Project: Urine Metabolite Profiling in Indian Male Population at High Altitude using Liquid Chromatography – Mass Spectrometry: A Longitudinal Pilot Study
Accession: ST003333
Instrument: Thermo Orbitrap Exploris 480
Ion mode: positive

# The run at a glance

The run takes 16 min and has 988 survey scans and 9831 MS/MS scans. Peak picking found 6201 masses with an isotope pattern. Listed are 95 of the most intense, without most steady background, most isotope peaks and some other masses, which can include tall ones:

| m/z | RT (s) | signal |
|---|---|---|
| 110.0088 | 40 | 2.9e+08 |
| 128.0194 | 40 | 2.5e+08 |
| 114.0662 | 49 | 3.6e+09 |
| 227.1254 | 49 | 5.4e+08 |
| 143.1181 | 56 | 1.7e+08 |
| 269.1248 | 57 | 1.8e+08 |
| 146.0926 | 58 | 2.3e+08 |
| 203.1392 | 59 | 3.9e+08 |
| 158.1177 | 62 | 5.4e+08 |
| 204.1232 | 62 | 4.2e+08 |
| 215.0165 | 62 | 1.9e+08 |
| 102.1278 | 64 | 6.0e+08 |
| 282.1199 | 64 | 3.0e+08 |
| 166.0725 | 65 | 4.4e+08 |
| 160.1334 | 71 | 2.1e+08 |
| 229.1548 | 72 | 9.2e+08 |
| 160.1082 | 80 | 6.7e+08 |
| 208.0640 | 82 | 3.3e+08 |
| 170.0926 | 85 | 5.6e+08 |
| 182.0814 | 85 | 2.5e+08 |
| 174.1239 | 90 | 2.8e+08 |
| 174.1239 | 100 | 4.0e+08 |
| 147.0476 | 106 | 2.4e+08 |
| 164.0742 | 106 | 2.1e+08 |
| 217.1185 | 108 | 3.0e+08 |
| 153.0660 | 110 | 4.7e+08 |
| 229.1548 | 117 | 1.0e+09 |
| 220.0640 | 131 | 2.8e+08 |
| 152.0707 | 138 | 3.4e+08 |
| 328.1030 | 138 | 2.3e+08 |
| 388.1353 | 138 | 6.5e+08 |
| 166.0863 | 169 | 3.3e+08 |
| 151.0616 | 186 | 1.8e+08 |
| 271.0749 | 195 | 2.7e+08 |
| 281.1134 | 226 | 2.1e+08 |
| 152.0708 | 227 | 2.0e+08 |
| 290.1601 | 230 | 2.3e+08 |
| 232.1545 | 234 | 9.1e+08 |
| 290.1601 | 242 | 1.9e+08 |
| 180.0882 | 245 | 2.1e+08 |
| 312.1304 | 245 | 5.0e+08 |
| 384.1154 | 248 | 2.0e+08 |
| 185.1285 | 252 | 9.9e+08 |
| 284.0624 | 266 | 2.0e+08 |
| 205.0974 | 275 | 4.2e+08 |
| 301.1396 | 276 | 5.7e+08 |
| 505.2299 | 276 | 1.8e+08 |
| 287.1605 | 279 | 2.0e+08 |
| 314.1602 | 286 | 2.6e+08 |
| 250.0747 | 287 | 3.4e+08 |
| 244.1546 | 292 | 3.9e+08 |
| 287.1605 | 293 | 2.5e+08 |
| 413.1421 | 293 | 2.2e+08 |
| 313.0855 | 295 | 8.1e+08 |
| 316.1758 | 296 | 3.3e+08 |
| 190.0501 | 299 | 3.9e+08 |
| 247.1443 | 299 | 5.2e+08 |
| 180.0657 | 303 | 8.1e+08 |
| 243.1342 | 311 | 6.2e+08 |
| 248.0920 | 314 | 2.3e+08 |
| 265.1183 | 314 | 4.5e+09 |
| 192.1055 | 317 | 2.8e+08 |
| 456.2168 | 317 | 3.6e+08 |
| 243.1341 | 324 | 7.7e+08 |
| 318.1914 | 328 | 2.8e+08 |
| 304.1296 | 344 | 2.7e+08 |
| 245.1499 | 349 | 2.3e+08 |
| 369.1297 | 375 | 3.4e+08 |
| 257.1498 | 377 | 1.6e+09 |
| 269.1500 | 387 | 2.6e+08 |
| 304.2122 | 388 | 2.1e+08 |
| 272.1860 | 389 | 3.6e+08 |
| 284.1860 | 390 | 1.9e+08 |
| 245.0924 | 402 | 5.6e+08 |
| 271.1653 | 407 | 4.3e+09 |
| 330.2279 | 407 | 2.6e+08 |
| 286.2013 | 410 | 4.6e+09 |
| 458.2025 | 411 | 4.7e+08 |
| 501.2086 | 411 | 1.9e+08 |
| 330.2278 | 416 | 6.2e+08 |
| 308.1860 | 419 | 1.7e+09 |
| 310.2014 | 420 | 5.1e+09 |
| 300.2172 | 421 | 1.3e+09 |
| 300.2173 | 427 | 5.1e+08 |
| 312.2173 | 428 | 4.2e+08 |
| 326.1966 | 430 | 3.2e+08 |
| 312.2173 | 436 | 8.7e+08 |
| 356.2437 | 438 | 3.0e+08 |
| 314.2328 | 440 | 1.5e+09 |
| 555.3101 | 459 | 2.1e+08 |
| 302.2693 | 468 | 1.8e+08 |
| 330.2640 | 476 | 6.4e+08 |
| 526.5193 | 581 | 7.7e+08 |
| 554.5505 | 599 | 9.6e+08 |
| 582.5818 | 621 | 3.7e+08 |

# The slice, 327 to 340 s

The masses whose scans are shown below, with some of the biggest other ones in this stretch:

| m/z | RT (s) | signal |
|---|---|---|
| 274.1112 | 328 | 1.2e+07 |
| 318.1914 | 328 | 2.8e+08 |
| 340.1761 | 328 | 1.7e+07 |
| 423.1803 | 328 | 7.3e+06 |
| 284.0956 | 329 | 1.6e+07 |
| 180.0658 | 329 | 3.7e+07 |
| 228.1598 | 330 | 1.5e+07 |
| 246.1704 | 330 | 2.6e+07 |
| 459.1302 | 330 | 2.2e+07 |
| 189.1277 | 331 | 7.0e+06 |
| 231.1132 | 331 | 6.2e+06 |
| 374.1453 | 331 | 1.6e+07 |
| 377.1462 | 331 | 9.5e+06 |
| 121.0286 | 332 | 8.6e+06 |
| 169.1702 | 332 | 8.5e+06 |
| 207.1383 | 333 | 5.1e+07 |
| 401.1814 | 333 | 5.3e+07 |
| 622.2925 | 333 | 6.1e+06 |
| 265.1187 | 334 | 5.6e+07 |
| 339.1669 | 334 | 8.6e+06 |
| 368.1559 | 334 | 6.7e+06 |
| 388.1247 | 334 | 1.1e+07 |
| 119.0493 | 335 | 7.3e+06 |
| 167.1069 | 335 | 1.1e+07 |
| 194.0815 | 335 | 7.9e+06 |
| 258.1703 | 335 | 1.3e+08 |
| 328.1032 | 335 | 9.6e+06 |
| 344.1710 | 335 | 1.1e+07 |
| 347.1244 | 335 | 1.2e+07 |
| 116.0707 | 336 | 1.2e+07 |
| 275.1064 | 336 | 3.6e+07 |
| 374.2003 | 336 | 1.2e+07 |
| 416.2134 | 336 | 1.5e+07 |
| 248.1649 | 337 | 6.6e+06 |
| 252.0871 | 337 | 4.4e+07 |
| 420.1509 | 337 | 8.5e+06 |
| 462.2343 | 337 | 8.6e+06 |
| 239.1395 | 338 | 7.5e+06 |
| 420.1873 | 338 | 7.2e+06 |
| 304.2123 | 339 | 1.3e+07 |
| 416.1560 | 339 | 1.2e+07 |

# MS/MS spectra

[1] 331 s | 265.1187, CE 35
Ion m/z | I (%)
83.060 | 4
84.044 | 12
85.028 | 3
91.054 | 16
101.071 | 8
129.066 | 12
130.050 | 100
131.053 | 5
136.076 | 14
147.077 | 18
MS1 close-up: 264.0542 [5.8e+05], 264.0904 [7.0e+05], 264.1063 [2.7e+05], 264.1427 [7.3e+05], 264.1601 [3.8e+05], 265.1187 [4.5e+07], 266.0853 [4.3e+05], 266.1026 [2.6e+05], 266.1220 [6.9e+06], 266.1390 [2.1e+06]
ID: [M+H]+, C13H16N2O4, NC(=O)CCC(NC(=O)Cc1ccccc1)C(=O)O, Phenylacetylglutamine [level 2]. Compound class: Organic acids and derivatives / Carboxylic acids and derivatives.
Peaks: m/z 147.077 C5H11N2O3+ from *NC(CCC(N)=O)C(=O)O | m/z 136.076 C8H10NO+ from *NC(=O)Cc1ccccc1 | m/z 130.050 C5H8NO3+ from *C(CCC(N)=O)C(=O)O | m/z 129.066 C5H9N2O2+ | m/z 101.071 C4H9N2O+ | m/z 91.054 C7H7+ benzyl/tropylium | m/z 84.044 C4H6NO+ | m/z 83.060 C4H7N2+

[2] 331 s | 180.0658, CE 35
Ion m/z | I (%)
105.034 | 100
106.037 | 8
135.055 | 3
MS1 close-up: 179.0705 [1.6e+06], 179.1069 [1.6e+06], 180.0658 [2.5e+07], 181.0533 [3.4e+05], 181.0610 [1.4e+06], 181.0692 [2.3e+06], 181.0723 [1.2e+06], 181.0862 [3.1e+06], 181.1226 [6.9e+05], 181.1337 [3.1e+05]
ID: Ion formula C9H10NO3+; adduct and structure open. Confidence 1.00. Likely class: Benzene and substituted derivatives.
Peaks: m/z 105.034 C7H5O+ (loss of C2H5NO2)

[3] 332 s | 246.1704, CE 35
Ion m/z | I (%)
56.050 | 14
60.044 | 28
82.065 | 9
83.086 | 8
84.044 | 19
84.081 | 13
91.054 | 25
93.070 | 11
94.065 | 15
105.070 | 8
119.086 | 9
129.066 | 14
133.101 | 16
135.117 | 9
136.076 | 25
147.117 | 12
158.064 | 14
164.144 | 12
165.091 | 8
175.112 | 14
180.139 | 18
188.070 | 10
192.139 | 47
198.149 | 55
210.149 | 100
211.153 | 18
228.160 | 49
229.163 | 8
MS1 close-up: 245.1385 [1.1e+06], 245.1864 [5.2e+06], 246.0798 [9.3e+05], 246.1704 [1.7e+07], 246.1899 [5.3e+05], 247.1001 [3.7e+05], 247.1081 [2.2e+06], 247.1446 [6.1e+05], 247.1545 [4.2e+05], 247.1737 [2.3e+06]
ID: Ion formula C12H24NO4+; adduct and structure open. Confidence 1.00.
Peaks: m/z 228.160 C12H22NO3+ (loss of H2O) | m/z 210.149 C12H20NO2+ (loss of 2 H2O) | m/z 198.149 C11H20NO2+ (loss of CH4O2) | m/z 192.139 C12H18NO+ (loss of 3 H2O) | m/z 180.139 C11H18NO+ | m/z 175.112 C12H15O+ | m/z 165.091 C10H13O2+ | m/z 164.144 C11H18N+ | m/z 147.117 C11H15+ | m/z 135.117 C10H15+ | m/z 133.101 C10H13+ | m/z 119.086 C9H11+ | m/z 105.070 C8H9+ | m/z 94.065 C6H8N+ | m/z 93.070 C7H9+ | m/z 91.054 C7H7+ | m/z 84.081 C5H10N+ | m/z 84.044 C4H6NO+ | m/z 83.086 C6H11+ | m/z 82.065 C5H8N+ | m/z 60.044 C2H6NO+ | m/z 56.050 C3H6N+

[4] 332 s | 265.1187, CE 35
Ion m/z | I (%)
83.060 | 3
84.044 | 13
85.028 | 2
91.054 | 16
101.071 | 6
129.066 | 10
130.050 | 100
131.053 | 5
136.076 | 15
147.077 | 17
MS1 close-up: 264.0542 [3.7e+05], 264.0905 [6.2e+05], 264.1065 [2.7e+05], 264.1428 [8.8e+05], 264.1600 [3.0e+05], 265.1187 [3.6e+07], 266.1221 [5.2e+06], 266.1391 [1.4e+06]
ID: C13H16N2O4, seen as [M+H]+. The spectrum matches Phenylacetylglutamine, OC(=O)C(CCC(N)=O)NC(=O)Cc1ccccc1 (MSI level 2). Compound class: Carboxylic acids and derivatives.
Peaks: m/z 147.077 C5H11N2O3+ from *NC(CCC(N)=O)C(=O)O | m/z 136.076 C8H10NO+ from *NC(=O)Cc1ccccc1 | m/z 130.050 C5H8NO3+ from *C(CCC(N)=O)C(=O)O | m/z 129.066 C5H9N2O2+ | m/z 101.071 C4H9N2O+ | m/z 91.054 C7H7+ benzyl/tropylium | m/z 84.044 C4H6NO+ | m/z 83.060 C4H7N2+

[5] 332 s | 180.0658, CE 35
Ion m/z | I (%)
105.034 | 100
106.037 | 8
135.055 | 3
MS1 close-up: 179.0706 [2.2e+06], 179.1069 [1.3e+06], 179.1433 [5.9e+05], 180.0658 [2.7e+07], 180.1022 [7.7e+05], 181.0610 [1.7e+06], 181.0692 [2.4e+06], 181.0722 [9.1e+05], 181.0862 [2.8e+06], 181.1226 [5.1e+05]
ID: Ion formula C9H10NO3+; adduct and structure open. Confidence 1.00. Likely class: Benzene and substituted derivatives.
Peaks: m/z 105.034 C7H5O+ (loss of C2H5NO2)

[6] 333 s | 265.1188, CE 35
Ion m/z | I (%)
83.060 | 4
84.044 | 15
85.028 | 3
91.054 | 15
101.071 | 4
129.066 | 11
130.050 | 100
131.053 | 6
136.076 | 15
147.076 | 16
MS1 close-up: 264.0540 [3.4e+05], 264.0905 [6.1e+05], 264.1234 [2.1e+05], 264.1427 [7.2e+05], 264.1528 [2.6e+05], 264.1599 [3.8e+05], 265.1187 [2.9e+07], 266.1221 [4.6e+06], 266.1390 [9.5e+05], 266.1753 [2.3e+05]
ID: C13H16N2O4, seen as [M+H]+. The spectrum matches Phenylacetylglutamine, c1cccc(CC(=O)NC(CCC(N)=O)C(=O)O)c1 (MSI level 2). (Organic acids and derivatives > Carboxylic acids and derivatives).
Peaks: m/z 147.076 C5H11N2O3+ from *NC(CCC(N)=O)C(=O)O | m/z 136.076 C8H10NO+ from *NC(=O)Cc1ccccc1 | m/z 130.050 C5H8NO3+ from *C(CCC(N)=O)C(=O)O | m/z 129.066 C5H9N2O2+ | m/z 101.071 C4H9N2O+ | m/z 91.054 C7H7+ benzyl/tropylium | m/z 84.044 C4H6NO+ | m/z 83.060 C4H7N2+

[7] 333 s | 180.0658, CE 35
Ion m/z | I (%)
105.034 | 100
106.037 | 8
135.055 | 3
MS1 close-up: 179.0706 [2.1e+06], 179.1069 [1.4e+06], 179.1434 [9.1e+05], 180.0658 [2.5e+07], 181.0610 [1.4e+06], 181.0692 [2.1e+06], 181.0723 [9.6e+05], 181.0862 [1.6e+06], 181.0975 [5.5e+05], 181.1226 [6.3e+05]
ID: Ion formula C9H10NO3+; adduct and structure open. Confidence 1.00. Likely class: Benzene and substituted derivatives.
Peaks: m/z 105.034 C7H5O+ (loss of C2H5NO2)

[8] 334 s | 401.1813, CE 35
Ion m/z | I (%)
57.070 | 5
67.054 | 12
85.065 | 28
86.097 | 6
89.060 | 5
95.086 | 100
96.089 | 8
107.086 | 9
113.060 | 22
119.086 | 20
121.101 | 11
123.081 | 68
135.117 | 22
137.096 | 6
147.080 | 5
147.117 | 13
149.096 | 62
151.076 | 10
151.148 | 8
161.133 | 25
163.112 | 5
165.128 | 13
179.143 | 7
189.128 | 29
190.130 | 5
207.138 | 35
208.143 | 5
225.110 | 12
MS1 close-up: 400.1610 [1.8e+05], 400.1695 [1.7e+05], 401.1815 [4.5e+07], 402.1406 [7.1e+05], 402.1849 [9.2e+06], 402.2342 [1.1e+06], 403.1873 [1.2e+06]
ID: Likely formula C19H28O9 ([M+H]+, ion C19H29O9+). Confidence 0.85.
Peaks: m/z 207.138 C13H19O2+ | m/z 189.128 C13H17O+ | m/z 179.143 C12H19O+ | m/z 165.128 C11H17O+ | m/z 163.112 C11H15O+ | m/z 161.133 C12H17+ | m/z 151.148 C11H19+ | m/z 151.076 C9H11O2+ | m/z 149.096 C10H13O+ | m/z 147.117 C11H15+ | m/z 147.080 C10H11O+ | m/z 137.096 C9H13O+ | m/z 135.117 C10H15+ | m/z 123.081 C8H11O+ | m/z 121.101 C9H13+ | m/z 119.086 C9H11+ | m/z 113.060 C6H9O2+ | m/z 107.086 C8H11+ | m/z 95.086 C7H11+ | m/z 89.060 C4H9O2+ | m/z 85.065 C5H9O+ | m/z 67.054 C5H7+ | m/z 57.070 C4H9+

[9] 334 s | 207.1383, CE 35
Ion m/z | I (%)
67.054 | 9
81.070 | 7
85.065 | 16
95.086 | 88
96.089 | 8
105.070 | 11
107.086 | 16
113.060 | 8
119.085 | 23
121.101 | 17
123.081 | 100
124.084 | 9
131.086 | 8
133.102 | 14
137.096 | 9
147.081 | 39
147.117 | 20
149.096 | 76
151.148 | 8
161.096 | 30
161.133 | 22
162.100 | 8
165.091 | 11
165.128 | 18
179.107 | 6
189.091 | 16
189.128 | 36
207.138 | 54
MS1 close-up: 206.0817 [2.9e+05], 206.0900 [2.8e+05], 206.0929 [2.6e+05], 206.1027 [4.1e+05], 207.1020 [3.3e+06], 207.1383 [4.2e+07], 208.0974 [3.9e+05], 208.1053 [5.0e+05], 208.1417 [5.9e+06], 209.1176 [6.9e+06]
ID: Appears at about the same time as scan 8, which has this ion among its fragments, so it may be a piece broken off in the ion source. Without that clue: Ion formula C13H19O2+; adduct and structure open. Confidence 1.00.
Peaks: m/z 207.138 C13H19O2+ (precursor) | m/z 189.128 C13H17O+ (loss of H2O) | m/z 179.107 C11H15O2+ (loss of C2H4) | m/z 165.128 C11H17O+ (loss of C2H2O) | m/z 165.091 C10H13O2+ (loss of C3H6) | m/z 161.133 C12H17+ (loss of CH2O2) | m/z 161.096 C11H13O+ (loss of C2H6O) | m/z 151.148 C11H19+ (loss of C2O2) | m/z 149.096 C10H13O+ (loss of C3H6O) | m/z 147.117 C11H15+ (loss of C2H4O2) | m/z 147.081 C10H11O+ (loss of C3H8O) | m/z 137.096 C9H13O+ (loss of C4H6O) | m/z 133.102 C10H13+ (loss of C3H6O2) | m/z 131.086 C10H11+ (loss of C3H8O2) | m/z 123.081 C8H11O+ (loss of C5H8O) | m/z 121.101 C9H13+ (loss of C4H6O2) | m/z 119.085 C9H11+ (loss of C4H8O2) | m/z 113.060 C6H9O2+ (loss of C7H10) | m/z 107.086 C8H11+ | m/z 105.070 C8H9+ | m/z 95.086 C7H11+ | m/z 85.065 C5H9O+ | m/z 81.070 C6H9+ | m/z 67.054 C5H7+

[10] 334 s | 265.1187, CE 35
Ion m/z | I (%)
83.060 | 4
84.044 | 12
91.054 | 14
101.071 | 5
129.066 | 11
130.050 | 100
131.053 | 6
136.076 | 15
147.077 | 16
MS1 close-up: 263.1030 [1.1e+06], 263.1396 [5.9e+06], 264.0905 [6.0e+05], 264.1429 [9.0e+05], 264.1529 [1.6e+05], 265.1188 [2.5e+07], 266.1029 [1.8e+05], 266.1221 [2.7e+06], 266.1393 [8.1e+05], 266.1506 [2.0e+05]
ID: Phenylacetylglutamine, C13H16N2O4, [M+H]+, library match (level 2). SMILES NC(=O)CCC(NC(=O)Cc1ccccc1)C(=O)O. Class: Organic acids and derivatives / Carboxylic acids and derivatives.
Peaks: m/z 147.077 C5H11N2O3+ from *NC(CCC(N)=O)C(=O)O | m/z 136.076 C8H10NO+ from *NC(=O)Cc1ccccc1 | m/z 130.050 C5H8NO3+ from *C(CCC(N)=O)C(=O)O | m/z 129.066 C5H9N2O2+ | m/z 101.071 C4H9N2O+ | m/z 91.054 C7H7+ benzyl/tropylium | m/z 84.044 C4H6NO+ | m/z 83.060 C4H7N2+

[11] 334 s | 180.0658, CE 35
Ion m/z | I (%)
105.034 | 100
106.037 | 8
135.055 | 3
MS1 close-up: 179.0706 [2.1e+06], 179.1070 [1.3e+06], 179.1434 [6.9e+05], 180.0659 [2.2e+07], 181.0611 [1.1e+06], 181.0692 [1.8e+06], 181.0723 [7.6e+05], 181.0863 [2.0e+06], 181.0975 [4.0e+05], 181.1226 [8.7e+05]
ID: Ion formula C9H10NO3+; adduct and structure open. Confidence 1.00. Likely class: Benzene and substituted derivatives.
Peaks: m/z 105.034 C7H5O+ (loss of C2H5NO2)

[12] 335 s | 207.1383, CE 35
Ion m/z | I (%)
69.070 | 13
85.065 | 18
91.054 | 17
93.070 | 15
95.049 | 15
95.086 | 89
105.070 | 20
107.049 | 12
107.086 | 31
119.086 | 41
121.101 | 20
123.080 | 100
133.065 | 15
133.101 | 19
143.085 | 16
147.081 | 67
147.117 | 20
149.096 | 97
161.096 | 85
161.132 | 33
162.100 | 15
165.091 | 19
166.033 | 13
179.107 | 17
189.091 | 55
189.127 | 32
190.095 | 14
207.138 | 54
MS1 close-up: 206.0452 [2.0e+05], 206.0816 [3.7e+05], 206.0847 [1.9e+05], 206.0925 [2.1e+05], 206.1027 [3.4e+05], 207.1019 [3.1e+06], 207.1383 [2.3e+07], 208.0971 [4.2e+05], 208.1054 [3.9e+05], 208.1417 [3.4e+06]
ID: Appears at about the same time as scan 8, which has this ion among its fragments, so it may be a piece formed before the scan. From this scan alone: Ion formula C13H19O2+; adduct and structure open. Confidence 1.00.
Peaks: m/z 207.138 C13H19O2+ (precursor) | m/z 189.127 C13H17O+ (loss of H2O) | m/z 179.107 C11H15O2+ (loss of C2H4) | m/z 165.091 C10H13O2+ (loss of C3H6) | m/z 161.132 C12H17+ (loss of CH2O2) | m/z 161.096 C11H13O+ (loss of C2H6O) | m/z 149.096 C10H13O+ (loss of C3H6O) | m/z 147.117 C11H15+ (loss of C2H4O2) | m/z 147.081 C10H11O+ (loss of C3H8O) | m/z 143.085 C11H11+ | m/z 133.101 C10H13+ (loss of C3H6O2) | m/z 133.065 C9H9O+ (loss of C4H10O) | m/z 123.080 C8H11O+ (loss of C5H8O) | m/z 121.101 C9H13+ (loss of C4H6O2) | m/z 119.086 C9H11+ (loss of C4H8O2) | m/z 107.086 C8H11+ | m/z 107.049 C7H7O+ | m/z 105.070 C8H9+ | m/z 95.086 C7H11+ | m/z 95.049 C6H7O+ | m/z 93.070 C7H9+ | m/z 91.054 C7H7+ | m/z 85.065 C5H9O+ | m/z 69.070 C5H9+

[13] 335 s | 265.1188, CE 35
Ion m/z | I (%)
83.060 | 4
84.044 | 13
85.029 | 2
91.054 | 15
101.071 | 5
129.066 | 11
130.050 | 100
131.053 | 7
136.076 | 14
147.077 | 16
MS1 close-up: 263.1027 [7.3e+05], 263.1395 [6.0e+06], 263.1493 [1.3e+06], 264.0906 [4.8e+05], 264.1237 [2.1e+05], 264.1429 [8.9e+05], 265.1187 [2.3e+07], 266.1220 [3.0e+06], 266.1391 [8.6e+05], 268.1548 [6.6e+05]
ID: C13H16N2O4, seen as [M+H]+. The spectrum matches Phenylacetylglutamine, NC(=O)CCC(NC(=O)Cc1ccccc1)C(=O)O (MSI level 2). Compound class: Organic acids and derivatives > Carboxylic acids and derivatives.
Peaks: m/z 147.077 C5H11N2O3+ from *NC(CCC(N)=O)C(=O)O | m/z 136.076 C8H10NO+ from *NC(=O)Cc1ccccc1 | m/z 130.050 C5H8NO3+ from *C(CCC(N)=O)C(=O)O | m/z 129.066 C5H9N2O2+ | m/z 101.071 C4H9N2O+ | m/z 91.054 C7H7+ benzyl/tropylium | m/z 84.044 C4H6NO+ | m/z 83.060 C4H7N2+

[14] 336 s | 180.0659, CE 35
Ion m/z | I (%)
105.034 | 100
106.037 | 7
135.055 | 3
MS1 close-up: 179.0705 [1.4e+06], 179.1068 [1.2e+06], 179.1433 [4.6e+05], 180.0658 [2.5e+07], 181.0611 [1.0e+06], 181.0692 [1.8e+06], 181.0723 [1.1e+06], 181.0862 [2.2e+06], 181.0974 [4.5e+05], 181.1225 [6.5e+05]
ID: Ion formula C9H10NO3+; adduct and structure open. Confidence 1.00. Likely class: Benzene and substituted derivatives.
Peaks: m/z 105.034 C7H5O+ (loss of C2H5NO2)

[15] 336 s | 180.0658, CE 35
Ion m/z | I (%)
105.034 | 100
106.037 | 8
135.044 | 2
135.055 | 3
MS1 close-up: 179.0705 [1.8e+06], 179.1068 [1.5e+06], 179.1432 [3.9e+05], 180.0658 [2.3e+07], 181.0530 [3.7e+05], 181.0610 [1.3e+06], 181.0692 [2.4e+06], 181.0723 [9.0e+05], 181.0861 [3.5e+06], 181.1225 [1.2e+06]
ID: Ion formula C9H10NO3+; adduct and structure open. Confidence 1.00. Likely class: Benzene and substituted derivatives.
Peaks: m/z 105.034 C7H5O+ (loss of C2H5NO2)

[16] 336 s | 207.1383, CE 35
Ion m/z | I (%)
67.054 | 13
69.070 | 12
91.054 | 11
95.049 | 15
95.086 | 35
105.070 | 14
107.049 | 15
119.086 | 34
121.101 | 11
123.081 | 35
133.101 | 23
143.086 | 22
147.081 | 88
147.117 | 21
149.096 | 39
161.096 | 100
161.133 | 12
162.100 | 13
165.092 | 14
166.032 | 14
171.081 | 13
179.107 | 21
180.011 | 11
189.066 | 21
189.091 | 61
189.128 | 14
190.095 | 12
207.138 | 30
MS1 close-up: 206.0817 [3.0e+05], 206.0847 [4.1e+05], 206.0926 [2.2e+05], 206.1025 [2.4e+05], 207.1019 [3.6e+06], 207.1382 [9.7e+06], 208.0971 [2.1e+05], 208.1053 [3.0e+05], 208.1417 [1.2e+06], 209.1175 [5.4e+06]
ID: Elutes with scan 8, whose fragments include this mass, so it may be a piece broken off in the ion source. Without that clue: Ion formula C13H19O2+; adduct and structure open. Confidence 0.99.
Peaks: m/z 207.138 C13H19O2+ (precursor) | m/z 189.128 C13H17O+ (loss of H2O) | m/z 179.107 C11H15O2+ (loss of C2H4) | m/z 165.092 C10H13O2+ (loss of C3H6) | m/z 161.133 C12H17+ (loss of CH2O2) | m/z 161.096 C11H13O+ (loss of C2H6O) | m/z 149.096 C10H13O+ (loss of C3H6O) | m/z 147.117 C11H15+ (loss of C2H4O2) | m/z 147.081 C10H11O+ (loss of C3H8O) | m/z 143.086 C11H11+ | m/z 133.101 C10H13+ (loss of C3H6O2) | m/z 123.081 C8H11O+ (loss of C5H8O) | m/z 121.101 C9H13+ (loss of C4H6O2) | m/z 119.086 C9H11+ (loss of C4H8O2) | m/z 107.049 C7H7O+ | m/z 105.070 C8H9+ | m/z 95.086 C7H11+ | m/z 95.049 C6H7O+ | m/z 91.054 C7H7+ | m/z 69.070 C5H9+ | m/z 67.054 C5H7+

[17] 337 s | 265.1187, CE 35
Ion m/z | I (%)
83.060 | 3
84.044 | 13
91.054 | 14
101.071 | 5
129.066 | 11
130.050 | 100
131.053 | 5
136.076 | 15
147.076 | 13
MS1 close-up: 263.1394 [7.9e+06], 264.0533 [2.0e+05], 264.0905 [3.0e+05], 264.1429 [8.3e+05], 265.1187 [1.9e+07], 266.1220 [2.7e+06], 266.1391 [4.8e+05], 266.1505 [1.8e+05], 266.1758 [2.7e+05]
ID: Phenylacetylglutamine, C13H16N2O4, [M+H]+, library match (level 2). SMILES NC(=O)CCC(NC(=O)Cc1ccccc1)C(=O)O Isomers are not excluded. Compound class: Organic acids and derivatives > Carboxylic acids and derivatives.
Peaks: m/z 147.076 C5H11N2O3+ from *NC(CCC(N)=O)C(=O)O | m/z 136.076 C8H10NO+ from *NC(=O)Cc1ccccc1 | m/z 130.050 C5H8NO3+ from *C(CCC(N)=O)C(=O)O | m/z 129.066 C5H9N2O2+ | m/z 101.071 C4H9N2O+ | m/z 91.054 C7H7+ benzyl/tropylium | m/z 84.044 C4H6NO+ | m/z 83.060 C4H7N2+

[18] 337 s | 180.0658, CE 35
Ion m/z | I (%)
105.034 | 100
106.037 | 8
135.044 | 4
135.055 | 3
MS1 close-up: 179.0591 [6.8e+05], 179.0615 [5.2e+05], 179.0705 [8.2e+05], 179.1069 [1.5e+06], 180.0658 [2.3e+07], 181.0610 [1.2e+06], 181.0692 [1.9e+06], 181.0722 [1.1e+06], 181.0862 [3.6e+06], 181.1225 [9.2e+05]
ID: Ion formula C9H10NO3+; adduct and structure open. Confidence 1.00. Likely class: Benzene and substituted derivatives.
Peaks: m/z 135.044 C8H7O2+ (loss of CH3NO) | m/z 105.034 C7H5O+ (loss of C2H5NO2)

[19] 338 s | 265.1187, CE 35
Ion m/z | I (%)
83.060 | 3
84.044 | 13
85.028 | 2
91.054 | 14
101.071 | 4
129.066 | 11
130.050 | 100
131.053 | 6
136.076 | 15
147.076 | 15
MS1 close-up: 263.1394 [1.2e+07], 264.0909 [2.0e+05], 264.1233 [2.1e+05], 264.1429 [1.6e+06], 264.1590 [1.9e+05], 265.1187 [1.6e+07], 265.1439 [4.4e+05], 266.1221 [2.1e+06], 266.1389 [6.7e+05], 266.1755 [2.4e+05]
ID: [M+H]+, C13H16N2O4, NC(=O)CCC(NC(=O)Cc1ccccc1)C(=O)O, Phenylacetylglutamine [level 2] Stereochemistry is not determined. Class: Organic acids and derivatives > Carboxylic acids and derivatives.
Peaks: m/z 147.076 C5H11N2O3+ from *NC(CCC(N)=O)C(=O)O | m/z 136.076 C8H10NO+ from *NC(=O)Cc1ccccc1 | m/z 130.050 C5H8NO3+ from *C(CCC(N)=O)C(=O)O | m/z 129.066 C5H9N2O2+ | m/z 101.071 C4H9N2O+ | m/z 91.054 C7H7+ benzyl/tropylium | m/z 84.044 C4H6NO+ | m/z 83.060 C4H7N2+

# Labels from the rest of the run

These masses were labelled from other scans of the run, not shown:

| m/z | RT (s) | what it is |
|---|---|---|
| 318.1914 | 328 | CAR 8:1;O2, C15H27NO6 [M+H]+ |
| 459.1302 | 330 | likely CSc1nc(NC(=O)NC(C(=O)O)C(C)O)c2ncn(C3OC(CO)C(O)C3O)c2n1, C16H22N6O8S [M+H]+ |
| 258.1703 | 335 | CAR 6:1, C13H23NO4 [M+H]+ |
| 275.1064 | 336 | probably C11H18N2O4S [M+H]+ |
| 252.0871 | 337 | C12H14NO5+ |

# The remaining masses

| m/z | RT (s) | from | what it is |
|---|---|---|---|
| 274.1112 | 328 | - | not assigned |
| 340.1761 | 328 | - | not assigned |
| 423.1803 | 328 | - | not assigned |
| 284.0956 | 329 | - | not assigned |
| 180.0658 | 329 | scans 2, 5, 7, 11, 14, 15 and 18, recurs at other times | C9H10NO3+ (perhaps background, or a peak's tail) |
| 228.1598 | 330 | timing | probably an in-source fragment of the molecule that gives 246.1704 (C12H24NO4+) |
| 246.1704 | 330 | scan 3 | C12H24NO4+ |
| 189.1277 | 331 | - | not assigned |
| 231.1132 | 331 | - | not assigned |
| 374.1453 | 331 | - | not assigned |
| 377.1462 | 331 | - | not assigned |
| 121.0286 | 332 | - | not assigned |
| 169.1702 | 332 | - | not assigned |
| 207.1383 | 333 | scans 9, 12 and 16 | C13H19O2+ |
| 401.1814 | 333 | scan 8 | probably C19H28O9 [M+H]+ |
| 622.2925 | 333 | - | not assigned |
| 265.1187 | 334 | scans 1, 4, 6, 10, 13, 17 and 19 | putatively Phenylacetylglutamine, C13H16N2O4 [M+H]+ |
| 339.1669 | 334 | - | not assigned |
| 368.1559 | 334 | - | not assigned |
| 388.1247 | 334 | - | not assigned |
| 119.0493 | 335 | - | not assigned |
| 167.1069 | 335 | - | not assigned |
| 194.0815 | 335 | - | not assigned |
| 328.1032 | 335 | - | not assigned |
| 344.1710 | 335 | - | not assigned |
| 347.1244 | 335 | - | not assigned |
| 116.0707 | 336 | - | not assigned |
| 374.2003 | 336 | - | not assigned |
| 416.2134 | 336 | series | probably an ethoxylated polymer, one of a series 44.026 Da apart in neutral mass |
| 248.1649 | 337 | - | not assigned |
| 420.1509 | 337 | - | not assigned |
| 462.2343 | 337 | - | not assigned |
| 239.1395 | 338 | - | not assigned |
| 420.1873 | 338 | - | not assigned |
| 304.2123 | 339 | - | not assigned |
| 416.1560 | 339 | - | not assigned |